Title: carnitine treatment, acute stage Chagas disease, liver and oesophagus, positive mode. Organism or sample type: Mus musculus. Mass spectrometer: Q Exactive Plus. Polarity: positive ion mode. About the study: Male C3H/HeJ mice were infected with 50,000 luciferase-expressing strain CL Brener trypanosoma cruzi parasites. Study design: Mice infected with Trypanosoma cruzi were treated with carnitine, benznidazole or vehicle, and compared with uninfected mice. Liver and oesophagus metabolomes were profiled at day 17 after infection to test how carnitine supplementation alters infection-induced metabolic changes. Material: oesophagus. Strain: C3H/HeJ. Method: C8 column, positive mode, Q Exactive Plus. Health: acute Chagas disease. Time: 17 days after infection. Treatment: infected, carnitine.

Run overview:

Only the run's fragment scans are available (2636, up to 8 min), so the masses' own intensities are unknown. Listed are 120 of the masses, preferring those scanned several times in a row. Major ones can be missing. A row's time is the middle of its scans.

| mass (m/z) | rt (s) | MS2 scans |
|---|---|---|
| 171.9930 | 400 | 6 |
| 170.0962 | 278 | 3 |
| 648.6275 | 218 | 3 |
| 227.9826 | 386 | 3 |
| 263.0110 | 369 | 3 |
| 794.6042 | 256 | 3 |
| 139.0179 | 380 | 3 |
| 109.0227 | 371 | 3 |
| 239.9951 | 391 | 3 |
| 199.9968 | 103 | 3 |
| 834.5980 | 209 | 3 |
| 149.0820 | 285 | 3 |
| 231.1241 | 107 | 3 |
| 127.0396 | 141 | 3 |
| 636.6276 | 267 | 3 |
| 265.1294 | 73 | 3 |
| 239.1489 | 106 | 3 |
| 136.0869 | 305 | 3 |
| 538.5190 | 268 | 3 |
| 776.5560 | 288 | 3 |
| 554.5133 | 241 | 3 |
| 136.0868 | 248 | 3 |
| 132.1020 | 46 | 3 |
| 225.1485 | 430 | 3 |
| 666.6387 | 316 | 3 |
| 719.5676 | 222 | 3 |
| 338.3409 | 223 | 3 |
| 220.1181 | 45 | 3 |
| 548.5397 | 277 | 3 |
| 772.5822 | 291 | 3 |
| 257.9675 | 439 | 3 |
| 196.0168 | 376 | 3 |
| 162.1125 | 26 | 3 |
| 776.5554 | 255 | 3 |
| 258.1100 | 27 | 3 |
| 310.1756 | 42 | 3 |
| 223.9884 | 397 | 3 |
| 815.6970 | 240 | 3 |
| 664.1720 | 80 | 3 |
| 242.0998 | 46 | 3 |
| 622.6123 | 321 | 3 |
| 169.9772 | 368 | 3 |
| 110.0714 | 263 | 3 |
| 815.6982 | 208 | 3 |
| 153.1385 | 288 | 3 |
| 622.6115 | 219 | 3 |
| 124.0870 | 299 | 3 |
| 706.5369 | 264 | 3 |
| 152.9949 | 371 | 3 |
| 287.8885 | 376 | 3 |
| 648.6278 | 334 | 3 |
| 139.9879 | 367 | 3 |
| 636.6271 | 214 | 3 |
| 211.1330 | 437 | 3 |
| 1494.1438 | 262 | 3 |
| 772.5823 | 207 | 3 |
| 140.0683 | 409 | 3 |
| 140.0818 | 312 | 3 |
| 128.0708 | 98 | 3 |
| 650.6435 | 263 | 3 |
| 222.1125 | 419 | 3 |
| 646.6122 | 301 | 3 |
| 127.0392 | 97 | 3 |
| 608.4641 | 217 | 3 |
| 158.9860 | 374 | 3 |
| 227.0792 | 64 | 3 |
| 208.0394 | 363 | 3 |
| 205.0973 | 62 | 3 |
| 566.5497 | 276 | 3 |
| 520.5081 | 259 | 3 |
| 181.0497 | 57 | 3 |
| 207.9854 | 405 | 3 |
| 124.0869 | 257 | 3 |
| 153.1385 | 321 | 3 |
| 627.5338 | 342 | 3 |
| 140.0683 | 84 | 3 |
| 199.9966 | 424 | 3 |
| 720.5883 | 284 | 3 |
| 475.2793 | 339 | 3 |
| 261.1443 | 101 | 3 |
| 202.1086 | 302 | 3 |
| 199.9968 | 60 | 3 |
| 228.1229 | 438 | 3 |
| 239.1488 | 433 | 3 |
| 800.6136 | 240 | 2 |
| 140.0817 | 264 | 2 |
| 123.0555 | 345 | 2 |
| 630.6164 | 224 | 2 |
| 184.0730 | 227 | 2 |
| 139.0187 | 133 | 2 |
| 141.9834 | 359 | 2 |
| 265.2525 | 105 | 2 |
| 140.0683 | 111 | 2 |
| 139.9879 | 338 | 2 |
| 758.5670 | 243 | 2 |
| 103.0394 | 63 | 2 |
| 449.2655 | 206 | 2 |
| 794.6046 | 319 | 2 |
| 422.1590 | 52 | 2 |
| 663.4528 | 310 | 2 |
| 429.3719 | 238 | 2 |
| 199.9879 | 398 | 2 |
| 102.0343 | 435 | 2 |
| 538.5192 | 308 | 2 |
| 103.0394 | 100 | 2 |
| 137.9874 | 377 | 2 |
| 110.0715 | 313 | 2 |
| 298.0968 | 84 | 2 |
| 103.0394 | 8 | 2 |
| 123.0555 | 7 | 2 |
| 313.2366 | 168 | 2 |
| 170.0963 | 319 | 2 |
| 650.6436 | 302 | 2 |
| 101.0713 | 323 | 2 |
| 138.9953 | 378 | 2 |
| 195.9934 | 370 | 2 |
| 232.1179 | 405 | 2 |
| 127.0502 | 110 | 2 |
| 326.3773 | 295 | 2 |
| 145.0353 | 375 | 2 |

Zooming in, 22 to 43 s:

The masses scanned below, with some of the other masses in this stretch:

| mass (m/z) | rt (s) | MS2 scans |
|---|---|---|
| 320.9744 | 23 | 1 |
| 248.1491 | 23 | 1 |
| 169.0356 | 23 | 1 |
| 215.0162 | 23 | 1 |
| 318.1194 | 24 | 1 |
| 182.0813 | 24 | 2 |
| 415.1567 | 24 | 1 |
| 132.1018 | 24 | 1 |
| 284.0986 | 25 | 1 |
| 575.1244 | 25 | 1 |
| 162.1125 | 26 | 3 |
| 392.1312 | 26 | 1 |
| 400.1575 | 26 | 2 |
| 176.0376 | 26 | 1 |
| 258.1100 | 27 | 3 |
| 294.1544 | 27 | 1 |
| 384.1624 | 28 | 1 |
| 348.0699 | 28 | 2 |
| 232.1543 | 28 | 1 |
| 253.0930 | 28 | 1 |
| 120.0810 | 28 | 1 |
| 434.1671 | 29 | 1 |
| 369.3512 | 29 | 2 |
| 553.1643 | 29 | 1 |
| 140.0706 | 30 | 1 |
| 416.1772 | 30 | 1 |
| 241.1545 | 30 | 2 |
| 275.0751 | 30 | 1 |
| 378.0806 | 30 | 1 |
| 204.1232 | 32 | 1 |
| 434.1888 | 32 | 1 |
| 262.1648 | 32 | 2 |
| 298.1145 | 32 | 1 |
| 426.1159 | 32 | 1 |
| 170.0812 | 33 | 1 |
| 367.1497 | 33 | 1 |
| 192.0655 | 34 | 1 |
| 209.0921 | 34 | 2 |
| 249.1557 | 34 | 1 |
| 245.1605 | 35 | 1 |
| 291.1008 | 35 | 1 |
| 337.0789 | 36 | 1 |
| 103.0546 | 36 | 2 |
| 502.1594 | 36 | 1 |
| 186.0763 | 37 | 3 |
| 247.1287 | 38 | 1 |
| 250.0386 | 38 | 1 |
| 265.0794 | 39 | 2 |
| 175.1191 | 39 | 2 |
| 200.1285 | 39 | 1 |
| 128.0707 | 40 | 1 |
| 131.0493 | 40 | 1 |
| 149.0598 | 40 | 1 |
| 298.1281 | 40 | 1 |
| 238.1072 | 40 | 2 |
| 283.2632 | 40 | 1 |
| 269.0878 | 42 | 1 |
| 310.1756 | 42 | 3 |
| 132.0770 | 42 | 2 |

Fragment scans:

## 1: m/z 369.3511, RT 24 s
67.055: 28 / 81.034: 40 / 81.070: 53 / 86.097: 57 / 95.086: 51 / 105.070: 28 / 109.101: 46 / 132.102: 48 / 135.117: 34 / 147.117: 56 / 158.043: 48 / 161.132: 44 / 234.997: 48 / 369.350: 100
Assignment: Fragments with one fitting formula: 161.132 C12H17+, 147.117 C11H15+, 135.117 C10H15+, 109.101 C8H13+, 105.070 C8H9+, 95.086 C7H11+, 86.097 C5H12N+, 81.070 C6H9+, 81.034 C5H5O+, 67.055 C5H7+. Commonly read as 86.097 (leucine or isoleucine immonium), though other structures fit. Formula: undetermined. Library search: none.

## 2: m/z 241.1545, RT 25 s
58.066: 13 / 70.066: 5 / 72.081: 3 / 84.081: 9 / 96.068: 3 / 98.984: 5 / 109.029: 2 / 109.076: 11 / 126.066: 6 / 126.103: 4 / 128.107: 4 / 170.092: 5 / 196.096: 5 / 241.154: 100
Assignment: Best ion formula, uncertain: C12H21N2O3+. A better scan would help confirm this. Estimated probability 0.83.
Assigned peaks: 58.066 = C3H8N+; 70.066 = C4H8N+; 72.081 = C4H10N+; 84.081 = C5H10N+; 109.029 = C6H5O2+; 109.076 = C6H9N2+; 128.107 = C7H14NO+; 196.096 = C10H14NO3+; 241.154 = precursor

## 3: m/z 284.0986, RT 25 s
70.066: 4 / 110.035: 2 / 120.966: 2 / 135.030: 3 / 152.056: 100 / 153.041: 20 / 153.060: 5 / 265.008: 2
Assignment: [M+H]+ of C10H13N5O5; best candidate, uncertain: Guanosine, Nc1nc2c(ncn2C2OC(CO)C(O)C2O)c(=O)[nH]1. Estimated probability 0.65. Likely class: Purine nucleosides.
Structure candidates for C10H13N5O5 [M+H]+, most likely first: Guanosine, Nc1nc2c(ncn2C2OC(CO)C(O)C2O)c(=O)[nH]1: 0.65; something else: 0.35
Assigned peaks: 152.056 = C5H6N5O+; 153.041 = C5H5N4O2+

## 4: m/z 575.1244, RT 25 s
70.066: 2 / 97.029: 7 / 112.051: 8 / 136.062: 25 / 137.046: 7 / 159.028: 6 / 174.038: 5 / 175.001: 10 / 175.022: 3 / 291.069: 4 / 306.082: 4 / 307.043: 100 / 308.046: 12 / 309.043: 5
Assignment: Fragments with one fitting formula: 112.051 C4H6N3O+, 97.029 C5H5O2+. Ranked ion formulas (unconfirmed): C16H29N6O13P2+ 0.22. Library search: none.

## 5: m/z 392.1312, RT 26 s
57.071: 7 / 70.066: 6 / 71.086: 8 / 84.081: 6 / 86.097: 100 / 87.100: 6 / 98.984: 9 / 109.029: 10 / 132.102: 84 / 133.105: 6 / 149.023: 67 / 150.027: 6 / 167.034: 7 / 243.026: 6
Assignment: Fragments with one fitting formula: 86.097 C5H12N+, 84.081 C5H10N+, 71.086 C5H11+, 70.066 C4H8N+, 57.071 C4H9+. Commonly read as 86.097 (leucine or isoleucine immonium), though other structures fit. Ranked ion formulas (unconfirmed): C17H23NNaO8+ 0.18. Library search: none.

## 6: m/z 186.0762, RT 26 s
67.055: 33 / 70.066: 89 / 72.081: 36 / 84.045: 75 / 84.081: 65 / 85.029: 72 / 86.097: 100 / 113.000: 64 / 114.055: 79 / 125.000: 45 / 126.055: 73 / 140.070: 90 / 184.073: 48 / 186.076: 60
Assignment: C8H12NO4+ fits the precursor's mass; [M+H]+ of C8H11NO4. Structure not assigned.
Assigned peaks: 67.055 = C5H7+; 70.066 = C4H8N+; 72.081 = C4H10N+; 84.045 = C4H6NO+; 84.081 = C5H10N+; 85.029 = C4H5O2+; 86.097 = C5H12N+; 114.055 = C5H8NO2+; 126.055 = C6H8NO2+; 140.070 = C7H10NO2+

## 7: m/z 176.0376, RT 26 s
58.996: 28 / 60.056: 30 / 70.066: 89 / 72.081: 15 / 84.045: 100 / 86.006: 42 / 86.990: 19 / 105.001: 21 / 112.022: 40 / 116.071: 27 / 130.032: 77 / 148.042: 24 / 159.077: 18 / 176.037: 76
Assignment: Ion formula C6H10NO3S+; adduct and structure open. Estimated probability 0.99.
Assigned peaks: 58.996 = C2H3S+; 70.066 = C4H8N+; 72.081 = C4H10N+; 84.045 = C4H6NO+; 86.006 = C3H4NS+; 86.990 = C3H3OS+; 105.001 = C3H5O2S+; 112.022 = C5H6NS+; 116.071 = C5H10NO2+; 130.032 = C5H8NOS+; 148.042 = C5H10NO2S+; 176.037 = precursor

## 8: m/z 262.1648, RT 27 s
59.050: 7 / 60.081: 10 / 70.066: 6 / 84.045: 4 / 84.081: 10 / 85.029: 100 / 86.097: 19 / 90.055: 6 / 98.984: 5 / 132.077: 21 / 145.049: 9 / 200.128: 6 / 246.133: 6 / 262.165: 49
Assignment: Level 3: CAR 5:0;O | C12H23NO5 | [M+H]+.
Assigned peaks: 59.050 = C3H7O+; 60.081 = C3H10N+; 70.066 = C4H8N+; 84.045 = C4H6NO+; 84.081 = C5H10N+; 85.029 = C4H5O2+; 86.097 = C5H12N+; 90.055 = C3H8NO2+; 145.049 = C6H9O4+; 200.128 = C10H18NO3+; 246.133 = C11H20NO5+; 262.165 = precursor

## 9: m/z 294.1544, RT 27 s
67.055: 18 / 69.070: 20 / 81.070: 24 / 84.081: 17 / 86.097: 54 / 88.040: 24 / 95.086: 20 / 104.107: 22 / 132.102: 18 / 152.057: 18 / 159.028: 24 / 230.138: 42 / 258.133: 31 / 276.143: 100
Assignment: C12H24NO7+; most likely C12H23NO7 as [M+H]+. No structure assigned. Estimated probability 0.97.
Structure candidates for C12H23NO7 [M+H]+, most likely first: CC(C)CC(N)C(=O)OCC(O)C(O)C(O)C(O)C=O: 0.06; CC(C)(C)C(N)C(=O)OCC(=O)C(O)C(O)C(O)CO: 0.05; something else: 0.89
Assigned peaks: 67.055 = C5H7+; 69.070 = C5H9+; 81.070 = C6H9+; 84.081 = C5H10N+; 86.097 = C5H12N+; 88.040 = C3H6NO2+; 95.086 = C7H11+; 104.107 = C5H14NO+; 132.102 = C6H14NO2+; 152.057 = C4H10NO5+; 230.138 = C11H20NO4+; 258.133 = C12H20NO5+; 276.143 = C12H22NO6+

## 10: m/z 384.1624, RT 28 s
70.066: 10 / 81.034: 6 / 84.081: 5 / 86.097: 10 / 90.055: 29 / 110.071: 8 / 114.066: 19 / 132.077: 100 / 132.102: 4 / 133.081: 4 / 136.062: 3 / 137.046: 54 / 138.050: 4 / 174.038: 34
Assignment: Fragments with one fitting formula: 90.055 C3H8NO2+, 86.097 C5H12N+, 84.081 C5H10N+, 81.034 C5H5O+, 70.066 C4H8N+. Formula: undetermined. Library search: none.

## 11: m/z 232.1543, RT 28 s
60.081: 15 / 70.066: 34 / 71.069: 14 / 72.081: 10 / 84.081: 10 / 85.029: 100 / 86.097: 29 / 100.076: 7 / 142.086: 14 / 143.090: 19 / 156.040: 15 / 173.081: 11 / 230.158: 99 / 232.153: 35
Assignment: Fragments are those of a acylcarnitine. Mass fits CAR 4:0, C11H21NO4, as [M+H]+.
Assigned peaks: 60.081 = C3H10N+; 70.066 = C4H8N+; 72.081 = C4H10N+; 84.081 = C5H10N+; 85.029 = C4H5O2+; 86.097 = C5H12N+; 100.076 = C5H10NO+; 142.086 = C7H12NO2+; 173.081 = C8H13O4+; 232.153 = precursor

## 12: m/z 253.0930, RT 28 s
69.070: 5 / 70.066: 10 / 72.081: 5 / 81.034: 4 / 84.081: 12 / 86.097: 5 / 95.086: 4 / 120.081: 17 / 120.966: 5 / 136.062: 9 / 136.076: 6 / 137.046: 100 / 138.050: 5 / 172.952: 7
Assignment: [M+H]+ of C10H12N4O4; a weak lead is Deoxyinosine, O=c1[nH]cnc2c1ncn2C1CC(O)C(CO)O1 or something close to it. Estimated probability 0.64.
Structure candidates for C10H12N4O4 [M+H]+, most likely first: Deoxyinosine, O=c1[nH]cnc2c1ncn2C1CC(O)C(CO)O1: 0.13; something else: 0.87
Assigned peaks: 69.070 = C5H9+; 70.066 = C4H8N+; 72.081 = C4H10N+; 81.034 = C5H5O+; 84.081 = C5H10N+; 95.086 = C7H11+; 120.081 = C8H10N+; 136.062 = C4H10NO4+; 136.076 = C8H10NO+; 137.046 = C5H5N4O+

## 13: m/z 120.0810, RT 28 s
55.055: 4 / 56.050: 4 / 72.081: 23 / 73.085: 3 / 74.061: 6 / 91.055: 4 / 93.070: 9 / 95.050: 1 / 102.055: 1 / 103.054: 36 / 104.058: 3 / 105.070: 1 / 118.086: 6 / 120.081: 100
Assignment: Ion formula C8H10N+; adduct and structure open. Estimated probability 0.96.
Assigned peaks: 55.055 = C4H7+; 56.050 = C3H6N+; 91.055 = C7H7+; 93.070 = C7H9+; 103.054 = C8H7+; 120.081 = precursor

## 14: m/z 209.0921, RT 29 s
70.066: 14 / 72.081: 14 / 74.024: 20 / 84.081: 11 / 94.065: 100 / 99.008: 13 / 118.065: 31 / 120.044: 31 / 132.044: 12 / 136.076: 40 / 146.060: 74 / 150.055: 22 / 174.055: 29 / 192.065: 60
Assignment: Level 3: C10H12N2O3 | [M+H]+ | Kynurenine or isomer | Nc1ccccc1C(=O)CC(N)C(=O)O. Class: Organic oxygen compounds > Organooxygen compounds.
Assigned peaks: 74.024 = C2H4NO2+; 94.065 = C6H8N+; 99.008 = C4H3O3+; 118.065 = C8H8N+; 120.044 = C7H6NO+; 132.044 = C8H6NO+; 136.076 = C8H10NO+; 146.060 = C9H8NO+; 150.055 = C8H8NO2+; 174.055 = C10H8NO2+; 192.065 = C10H10NO3+

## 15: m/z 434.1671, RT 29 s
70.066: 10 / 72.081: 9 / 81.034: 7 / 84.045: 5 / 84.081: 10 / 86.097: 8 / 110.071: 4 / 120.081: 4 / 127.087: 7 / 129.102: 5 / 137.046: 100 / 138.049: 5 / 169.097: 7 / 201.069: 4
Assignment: Fragments with one fitting formula: 86.097 C5H12N+, 84.081 C5H10N+, 81.034 C5H5O+, 72.081 C4H10N+, 70.066 C4H8N+. Formula: undetermined. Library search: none.

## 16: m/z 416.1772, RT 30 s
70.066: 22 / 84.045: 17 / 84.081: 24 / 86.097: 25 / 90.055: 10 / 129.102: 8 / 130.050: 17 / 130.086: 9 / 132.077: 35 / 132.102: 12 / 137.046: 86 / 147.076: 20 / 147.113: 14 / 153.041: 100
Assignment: Fragments with one fitting formula: 147.113 C6H15N2O2+, 147.076 C5H11N2O3+, 130.050 C5H8NO3+, 90.055 C3H8NO2+, 86.097 C5H12N+, 84.081 C5H10N+, 84.045 C4H6NO+, 70.066 C4H8N+. Commonly read as 86.097 (leucine or isoleucine immonium), 84.081 (lysine or pipecolate immonium), 84.045 (glutamate or glutamine fragment), though other structures fit. Ranked ion formulas (unconfirmed): C16H26N5O8+ 0.12. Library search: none.

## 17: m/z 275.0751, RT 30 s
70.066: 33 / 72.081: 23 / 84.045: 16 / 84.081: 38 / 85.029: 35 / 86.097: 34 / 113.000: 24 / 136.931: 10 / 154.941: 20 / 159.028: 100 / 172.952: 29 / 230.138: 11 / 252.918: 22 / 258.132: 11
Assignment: Appears at about the same time as scan 12, and together they fit one molecule, C10H12N4O4, as [M+H]+ there and [M+Na]+ here. The ion is then C10H12N4NaO4+.
Structure candidates for C10H12N4O4 [M+Na]+, most likely first: Deoxyinosine, O=c1[nH]cnc2c1ncn2C1CC(O)C(CO)O1: 0.22; something else: 0.78
Assigned peaks: 70.066 = C4H8N+; 72.081 = C4H10N+; 84.045 = C4H6NO+; 84.081 = C5H10N+; 85.029 = C4H5O2+; 159.028 = C5H4N4NaO+

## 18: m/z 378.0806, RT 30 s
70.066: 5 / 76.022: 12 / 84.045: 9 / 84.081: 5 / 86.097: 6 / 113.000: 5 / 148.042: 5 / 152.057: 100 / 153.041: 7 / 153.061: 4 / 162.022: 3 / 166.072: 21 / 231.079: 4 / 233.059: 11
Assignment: Best ion formula, uncertain: C11H17N5O8P+. Estimated probability 0.69.
Structure candidates for C11H16N5O8P [M+H]+, most likely first: COP(=O)(O)OCC1OC(n2cnc3c(=O)[nH]c(N)nc32)C(O)C1O: 0.08; COP(=O)(O)OC1C(CO)OC(n2cnc3c(=O)[nH]c(N)nc32)C1O: 0.04; something else: 0.88
Assigned peaks: 70.066 = C4H8N+; 84.045 = C4H6NO+; 84.081 = C5H10N+; 86.097 = C5H12N+; 113.000 = CH6O4P+; 153.041 = C5H5N4O2+

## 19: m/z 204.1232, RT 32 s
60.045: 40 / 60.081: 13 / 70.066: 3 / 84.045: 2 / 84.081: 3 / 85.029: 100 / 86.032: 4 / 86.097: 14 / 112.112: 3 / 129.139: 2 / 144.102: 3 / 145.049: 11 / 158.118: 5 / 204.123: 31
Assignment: Ion formula C9H18NO4+; adduct and structure open. Estimated probability 1.00.
Assigned peaks: 60.045 = C2H6NO+; 60.081 = C3H10N+; 85.029 = C4H5O2+; 86.097 = C5H12N+; 145.049 = C6H9O4+; 158.118 = C8H16NO2+; 204.123 = precursor

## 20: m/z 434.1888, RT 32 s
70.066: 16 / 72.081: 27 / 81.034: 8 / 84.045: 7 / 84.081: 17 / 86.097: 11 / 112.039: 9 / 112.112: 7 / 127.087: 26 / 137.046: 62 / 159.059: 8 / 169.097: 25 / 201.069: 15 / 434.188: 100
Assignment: Fragments with one fitting formula: 112.112 C7H14N+, 112.039 C5H6NO2+, 86.097 C5H12N+, 84.081 C5H10N+, 84.045 C4H6NO+, 81.034 C5H5O+, 72.081 C4H10N+, 70.066 C4H8N+. Commonly read as 86.097 (leucine or isoleucine immonium), 84.081 (lysine or pipecolate immonium), 70.066 (proline immonium), though other structures fit. Ranked ion formulas (unconfirmed): C19H29N3NaO7+ 0.14. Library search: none.

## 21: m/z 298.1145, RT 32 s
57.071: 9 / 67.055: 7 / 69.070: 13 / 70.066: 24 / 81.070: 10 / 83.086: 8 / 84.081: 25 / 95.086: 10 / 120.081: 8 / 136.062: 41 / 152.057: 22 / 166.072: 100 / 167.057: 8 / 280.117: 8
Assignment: Best ion formula, uncertain: C11H16N5O5+. Estimated probability 0.80.
Assigned peaks: 57.071 = C4H9+; 67.055 = C5H7+; 69.070 = C5H9+; 70.066 = C4H8N+; 81.070 = C6H9+; 83.086 = C6H11+; 84.081 = C5H10N+; 95.086 = C7H11+; 120.081 = C8H10N+; 136.062 = C5H6N5+; 152.057 = C5H6N5O+; 166.072 = C6H8N5O+; 167.057 = C6H7N4O2+

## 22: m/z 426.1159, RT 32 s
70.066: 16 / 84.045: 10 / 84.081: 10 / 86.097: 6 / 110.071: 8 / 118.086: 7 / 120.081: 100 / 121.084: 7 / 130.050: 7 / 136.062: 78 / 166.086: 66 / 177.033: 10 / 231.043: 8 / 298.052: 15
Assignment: Fragments with one fitting formula: 130.050 C5H8NO3+, 120.081 C8H10N+, 118.086 C5H12NO2+, 86.097 C5H12N+, 84.081 C5H10N+, 84.045 C4H6NO+, 70.066 C4H8N+. Commonly read as 120.081 (phenylalanine immonium), 70.066 (proline immonium), though other structures fit. Formula: undetermined. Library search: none.

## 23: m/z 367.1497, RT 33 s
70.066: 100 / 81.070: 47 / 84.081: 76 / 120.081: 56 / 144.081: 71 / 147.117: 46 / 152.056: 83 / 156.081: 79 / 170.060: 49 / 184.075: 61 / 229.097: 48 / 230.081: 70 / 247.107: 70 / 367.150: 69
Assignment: Fragments with one fitting formula: 156.081 C11H10N+, 147.117 C11H15+, 144.081 C10H10N+, 120.081 C8H10N+, 84.081 C5H10N+, 81.070 C6H9+, 70.066 C4H8N+. Commonly read as 120.081 (phenylalanine immonium), 84.081 (lysine or pipecolate immonium), 70.066 (proline immonium), though other structures fit. Ranked ion formulas (unconfirmed): C17H23N2O7+ 0.47. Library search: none.

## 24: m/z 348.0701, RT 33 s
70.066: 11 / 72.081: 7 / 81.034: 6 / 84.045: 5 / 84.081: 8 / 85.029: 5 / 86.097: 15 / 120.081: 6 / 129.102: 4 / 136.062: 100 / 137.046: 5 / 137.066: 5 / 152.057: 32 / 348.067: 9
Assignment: Best ion formula, uncertain: C10H15N5O7P+. Estimated probability 0.71. Likely class: Purine nucleotides.
Structure candidates for C10H14N5O7P [M+H]+, most likely first: 2'-Adenylic acid, Nc1ncnc2c1ncn2C1OC(CO)C(O)C1OP(=O)(O)O: 0.13; 3'-AMP, Nc1ncnc2c1ncn2C1OC(CO)C(OP(=O)(O)O)C1O: 0.10; Nc1ncnc2c1ncn2C1OC(CO)C2OP(O)(O)(O)OC21: 0.03; adenosine 5'-monophosphate, Nc1ncnc2c1ncn2C1OC(COP(=O)(O)O)C(O)C1O: 0.03; something else: 0.71
Assigned peaks: 70.066 = C4H8N+; 72.081 = C4H10N+; 81.034 = C5H5O+; 84.045 = C4H6NO+; 84.081 = C5H10N+; 85.029 = C4H5O2+; 86.097 = C5H12N+; 120.081 = C8H10N+; 136.062 = C5H6N5+; 137.046 = C5H5N4O+; 348.067 = precursor

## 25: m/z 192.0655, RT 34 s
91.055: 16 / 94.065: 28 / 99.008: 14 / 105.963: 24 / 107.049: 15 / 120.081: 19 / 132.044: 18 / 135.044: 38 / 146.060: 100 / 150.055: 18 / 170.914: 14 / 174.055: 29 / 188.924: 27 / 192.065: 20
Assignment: Comes out with scan 14, and the two masses fit one molecule, C10H12N2O3, as [M+H]+ there and [M+H-NH3]+ here. The ion is then C10H10NO3+.
Assigned peaks: 91.055 = C7H7+; 94.065 = C6H8N+; 99.008 = C4H3O3+; 107.049 = C7H7O+; 120.081 = C8H10N+; 132.044 = C8H6NO+; 135.044 = C8H7O2+; 146.060 = C9H8NO+; 150.055 = C8H8NO2+; 174.055 = C10H8NO2+; 192.065 = precursor

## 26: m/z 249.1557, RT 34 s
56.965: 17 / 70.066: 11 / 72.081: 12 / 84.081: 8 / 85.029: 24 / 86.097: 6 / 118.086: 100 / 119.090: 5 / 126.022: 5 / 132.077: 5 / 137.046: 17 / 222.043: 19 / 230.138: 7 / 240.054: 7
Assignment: Fragments with one fitting formula: 118.086 C5H12NO2+, 86.097 C5H12N+, 84.081 C5H10N+, 72.081 C4H10N+, 70.066 C4H8N+. Formula: undetermined. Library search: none.

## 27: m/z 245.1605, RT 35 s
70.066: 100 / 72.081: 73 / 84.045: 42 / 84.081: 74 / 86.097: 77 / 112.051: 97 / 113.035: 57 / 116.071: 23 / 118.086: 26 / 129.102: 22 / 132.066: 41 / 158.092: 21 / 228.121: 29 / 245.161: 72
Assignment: Best ion formula, uncertain: C10H21N4O3+. Estimated probability 0.85.
Assigned peaks: 70.066 = C4H8N+; 72.081 = C4H10N+; 84.045 = C4H6NO+; 84.081 = C5H10N+; 86.097 = C5H12N+; 112.051 = C4H6N3O+; 113.035 = C4H5N2O2+; 116.071 = C5H10NO2+; 118.086 = C5H12NO2+; 129.102 = C6H13N2O+; 132.066 = C5H10NO3+; 158.092 = C6H12N3O2+; 245.161 = precursor

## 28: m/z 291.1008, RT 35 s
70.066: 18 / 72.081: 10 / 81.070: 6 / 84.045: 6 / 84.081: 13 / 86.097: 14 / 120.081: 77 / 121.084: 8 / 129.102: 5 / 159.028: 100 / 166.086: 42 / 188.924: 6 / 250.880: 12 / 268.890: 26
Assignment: Fragments with one fitting formula: 120.081 C8H10N+, 86.097 C5H12N+, 84.081 C5H10N+, 84.045 C4H6NO+, 81.070 C6H9+, 72.081 C4H10N+, 70.066 C4H8N+. Commonly read as 120.081 (phenylalanine immonium), 70.066 (proline immonium), though other structures fit. Ranked ion formulas (unconfirmed): C11H19N2O5S+ 0.29. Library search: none.

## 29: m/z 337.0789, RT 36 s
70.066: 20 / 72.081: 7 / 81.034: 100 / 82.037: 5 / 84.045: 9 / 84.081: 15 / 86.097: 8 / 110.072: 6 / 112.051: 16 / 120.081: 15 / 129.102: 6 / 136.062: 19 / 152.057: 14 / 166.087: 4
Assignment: Fragments with one fitting formula: 120.081 C8H10N+, 86.097 C5H12N+, 84.081 C5H10N+, 84.045 C4H6NO+, 81.034 C5H5O+, 72.081 C4H10N+, 70.066 C4H8N+. Commonly read as 120.081 (phenylalanine immonium), 70.066 (proline immonium), though other structures fit. Formula: undetermined. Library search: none.

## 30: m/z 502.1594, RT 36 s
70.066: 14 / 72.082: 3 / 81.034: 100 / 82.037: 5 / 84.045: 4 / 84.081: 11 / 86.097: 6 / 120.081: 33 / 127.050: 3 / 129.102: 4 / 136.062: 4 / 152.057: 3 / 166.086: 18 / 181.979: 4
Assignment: Fragments with one fitting formula: 120.081 C8H10N+, 86.097 C5H12N+, 84.081 C5H10N+, 81.034 C5H5O+, 70.066 C4H8N+. Commonly read as 120.081 (phenylalanine immonium), though other structures fit. Formula: undetermined. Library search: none.

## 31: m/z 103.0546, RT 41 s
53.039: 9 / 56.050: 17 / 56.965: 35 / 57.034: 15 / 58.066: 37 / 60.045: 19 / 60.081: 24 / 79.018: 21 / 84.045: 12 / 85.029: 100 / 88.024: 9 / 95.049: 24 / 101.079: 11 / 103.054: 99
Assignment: Best ion formula, uncertain: C8H7+. This spectrum alone may not be enough to confirm it. Some main peaks are unassigned, so the spectrum may be mixed.

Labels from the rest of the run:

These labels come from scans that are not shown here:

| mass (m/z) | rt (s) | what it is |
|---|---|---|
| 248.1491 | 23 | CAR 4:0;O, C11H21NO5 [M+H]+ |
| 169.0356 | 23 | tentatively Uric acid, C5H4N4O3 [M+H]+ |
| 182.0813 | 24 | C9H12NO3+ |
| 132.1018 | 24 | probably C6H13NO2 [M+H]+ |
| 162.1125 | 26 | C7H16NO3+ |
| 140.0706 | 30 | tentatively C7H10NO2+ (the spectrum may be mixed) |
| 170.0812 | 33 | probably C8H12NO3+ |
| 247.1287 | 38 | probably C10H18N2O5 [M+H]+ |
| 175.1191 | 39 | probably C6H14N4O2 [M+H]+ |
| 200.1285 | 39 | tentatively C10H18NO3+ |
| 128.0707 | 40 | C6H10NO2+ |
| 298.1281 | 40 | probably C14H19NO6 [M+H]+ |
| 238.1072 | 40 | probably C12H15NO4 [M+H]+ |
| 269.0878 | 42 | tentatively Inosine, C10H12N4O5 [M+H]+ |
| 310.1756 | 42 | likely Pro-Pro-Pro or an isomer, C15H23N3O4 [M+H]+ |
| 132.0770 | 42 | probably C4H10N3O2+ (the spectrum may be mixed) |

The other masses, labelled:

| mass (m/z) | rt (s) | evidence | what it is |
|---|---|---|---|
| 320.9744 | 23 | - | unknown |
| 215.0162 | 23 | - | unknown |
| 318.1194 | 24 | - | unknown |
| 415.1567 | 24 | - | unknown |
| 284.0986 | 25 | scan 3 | tentatively Guanosine, C10H13N5O5 [M+H]+ |
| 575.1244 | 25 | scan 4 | unknown |
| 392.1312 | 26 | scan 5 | unknown |
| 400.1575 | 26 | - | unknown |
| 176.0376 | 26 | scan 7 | C6H10NO3S+ |
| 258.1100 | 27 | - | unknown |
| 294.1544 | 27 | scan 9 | probably C12H23NO7 [M+H]+ |
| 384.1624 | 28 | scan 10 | unknown |
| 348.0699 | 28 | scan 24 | tentatively C10H15N5O7P+ |
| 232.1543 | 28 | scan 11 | CAR 4:0, C11H21NO4 [M+H]+ |
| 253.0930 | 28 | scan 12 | tentatively Deoxyinosine or an isomer, C10H12N4O4 [M+H]+ |
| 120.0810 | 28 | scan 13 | C8H10N+ |
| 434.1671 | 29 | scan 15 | unknown |
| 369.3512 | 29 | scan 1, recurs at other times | unknown (perhaps background, or a peak's tail) |
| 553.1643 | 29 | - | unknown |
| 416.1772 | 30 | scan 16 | unknown |
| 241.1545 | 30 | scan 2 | tentatively C12H21N2O3+ |
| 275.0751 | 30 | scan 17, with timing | probably [M+Na]+ of the molecule that gives 253.0930 (tentatively Deoxyinosine or an isomer) |
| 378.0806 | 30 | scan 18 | tentatively C11H17N5O8P+ |
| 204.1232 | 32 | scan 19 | C9H18NO4+ |
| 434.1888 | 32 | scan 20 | unknown |
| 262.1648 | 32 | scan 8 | CAR 5:0;O, C12H23NO5 [M+H]+ |
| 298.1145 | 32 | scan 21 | tentatively C11H16N5O5+ |
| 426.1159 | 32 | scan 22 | unknown |
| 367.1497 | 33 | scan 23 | unknown |
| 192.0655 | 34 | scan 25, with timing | probably [M+H-NH3]+ of the molecule that gives 209.0921 (tentatively Kynurenine or an isomer) |
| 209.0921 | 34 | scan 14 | tentatively Kynurenine or an isomer, C10H12N2O3 [M+H]+ |
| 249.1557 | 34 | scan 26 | unknown |
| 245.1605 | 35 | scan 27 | tentatively C10H21N4O3+ |
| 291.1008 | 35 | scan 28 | unknown |
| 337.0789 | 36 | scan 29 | unknown |
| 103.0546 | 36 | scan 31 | tentatively C8H7+ (the spectrum may be mixed) |
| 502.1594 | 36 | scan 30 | unknown |
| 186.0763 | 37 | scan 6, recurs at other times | probably C8H11NO4 [M+H]+ (perhaps background, or a peak's tail) |
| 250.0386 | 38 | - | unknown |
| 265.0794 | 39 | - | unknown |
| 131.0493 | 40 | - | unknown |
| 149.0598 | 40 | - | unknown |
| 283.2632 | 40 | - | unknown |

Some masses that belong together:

- At 28 s, 2 masses probably come from one molecule, tentatively Deoxyinosine or an isomer (C10H12N4O4): 253.0930 [M+H]+ and 275.0751 [M+Na]+.
- At 34 s, 2 masses probably come from one molecule, tentatively Kynurenine or an isomer (C10H12N2O3): 209.0921 [M+H]+ and 192.0655 [M+H-NH3]+.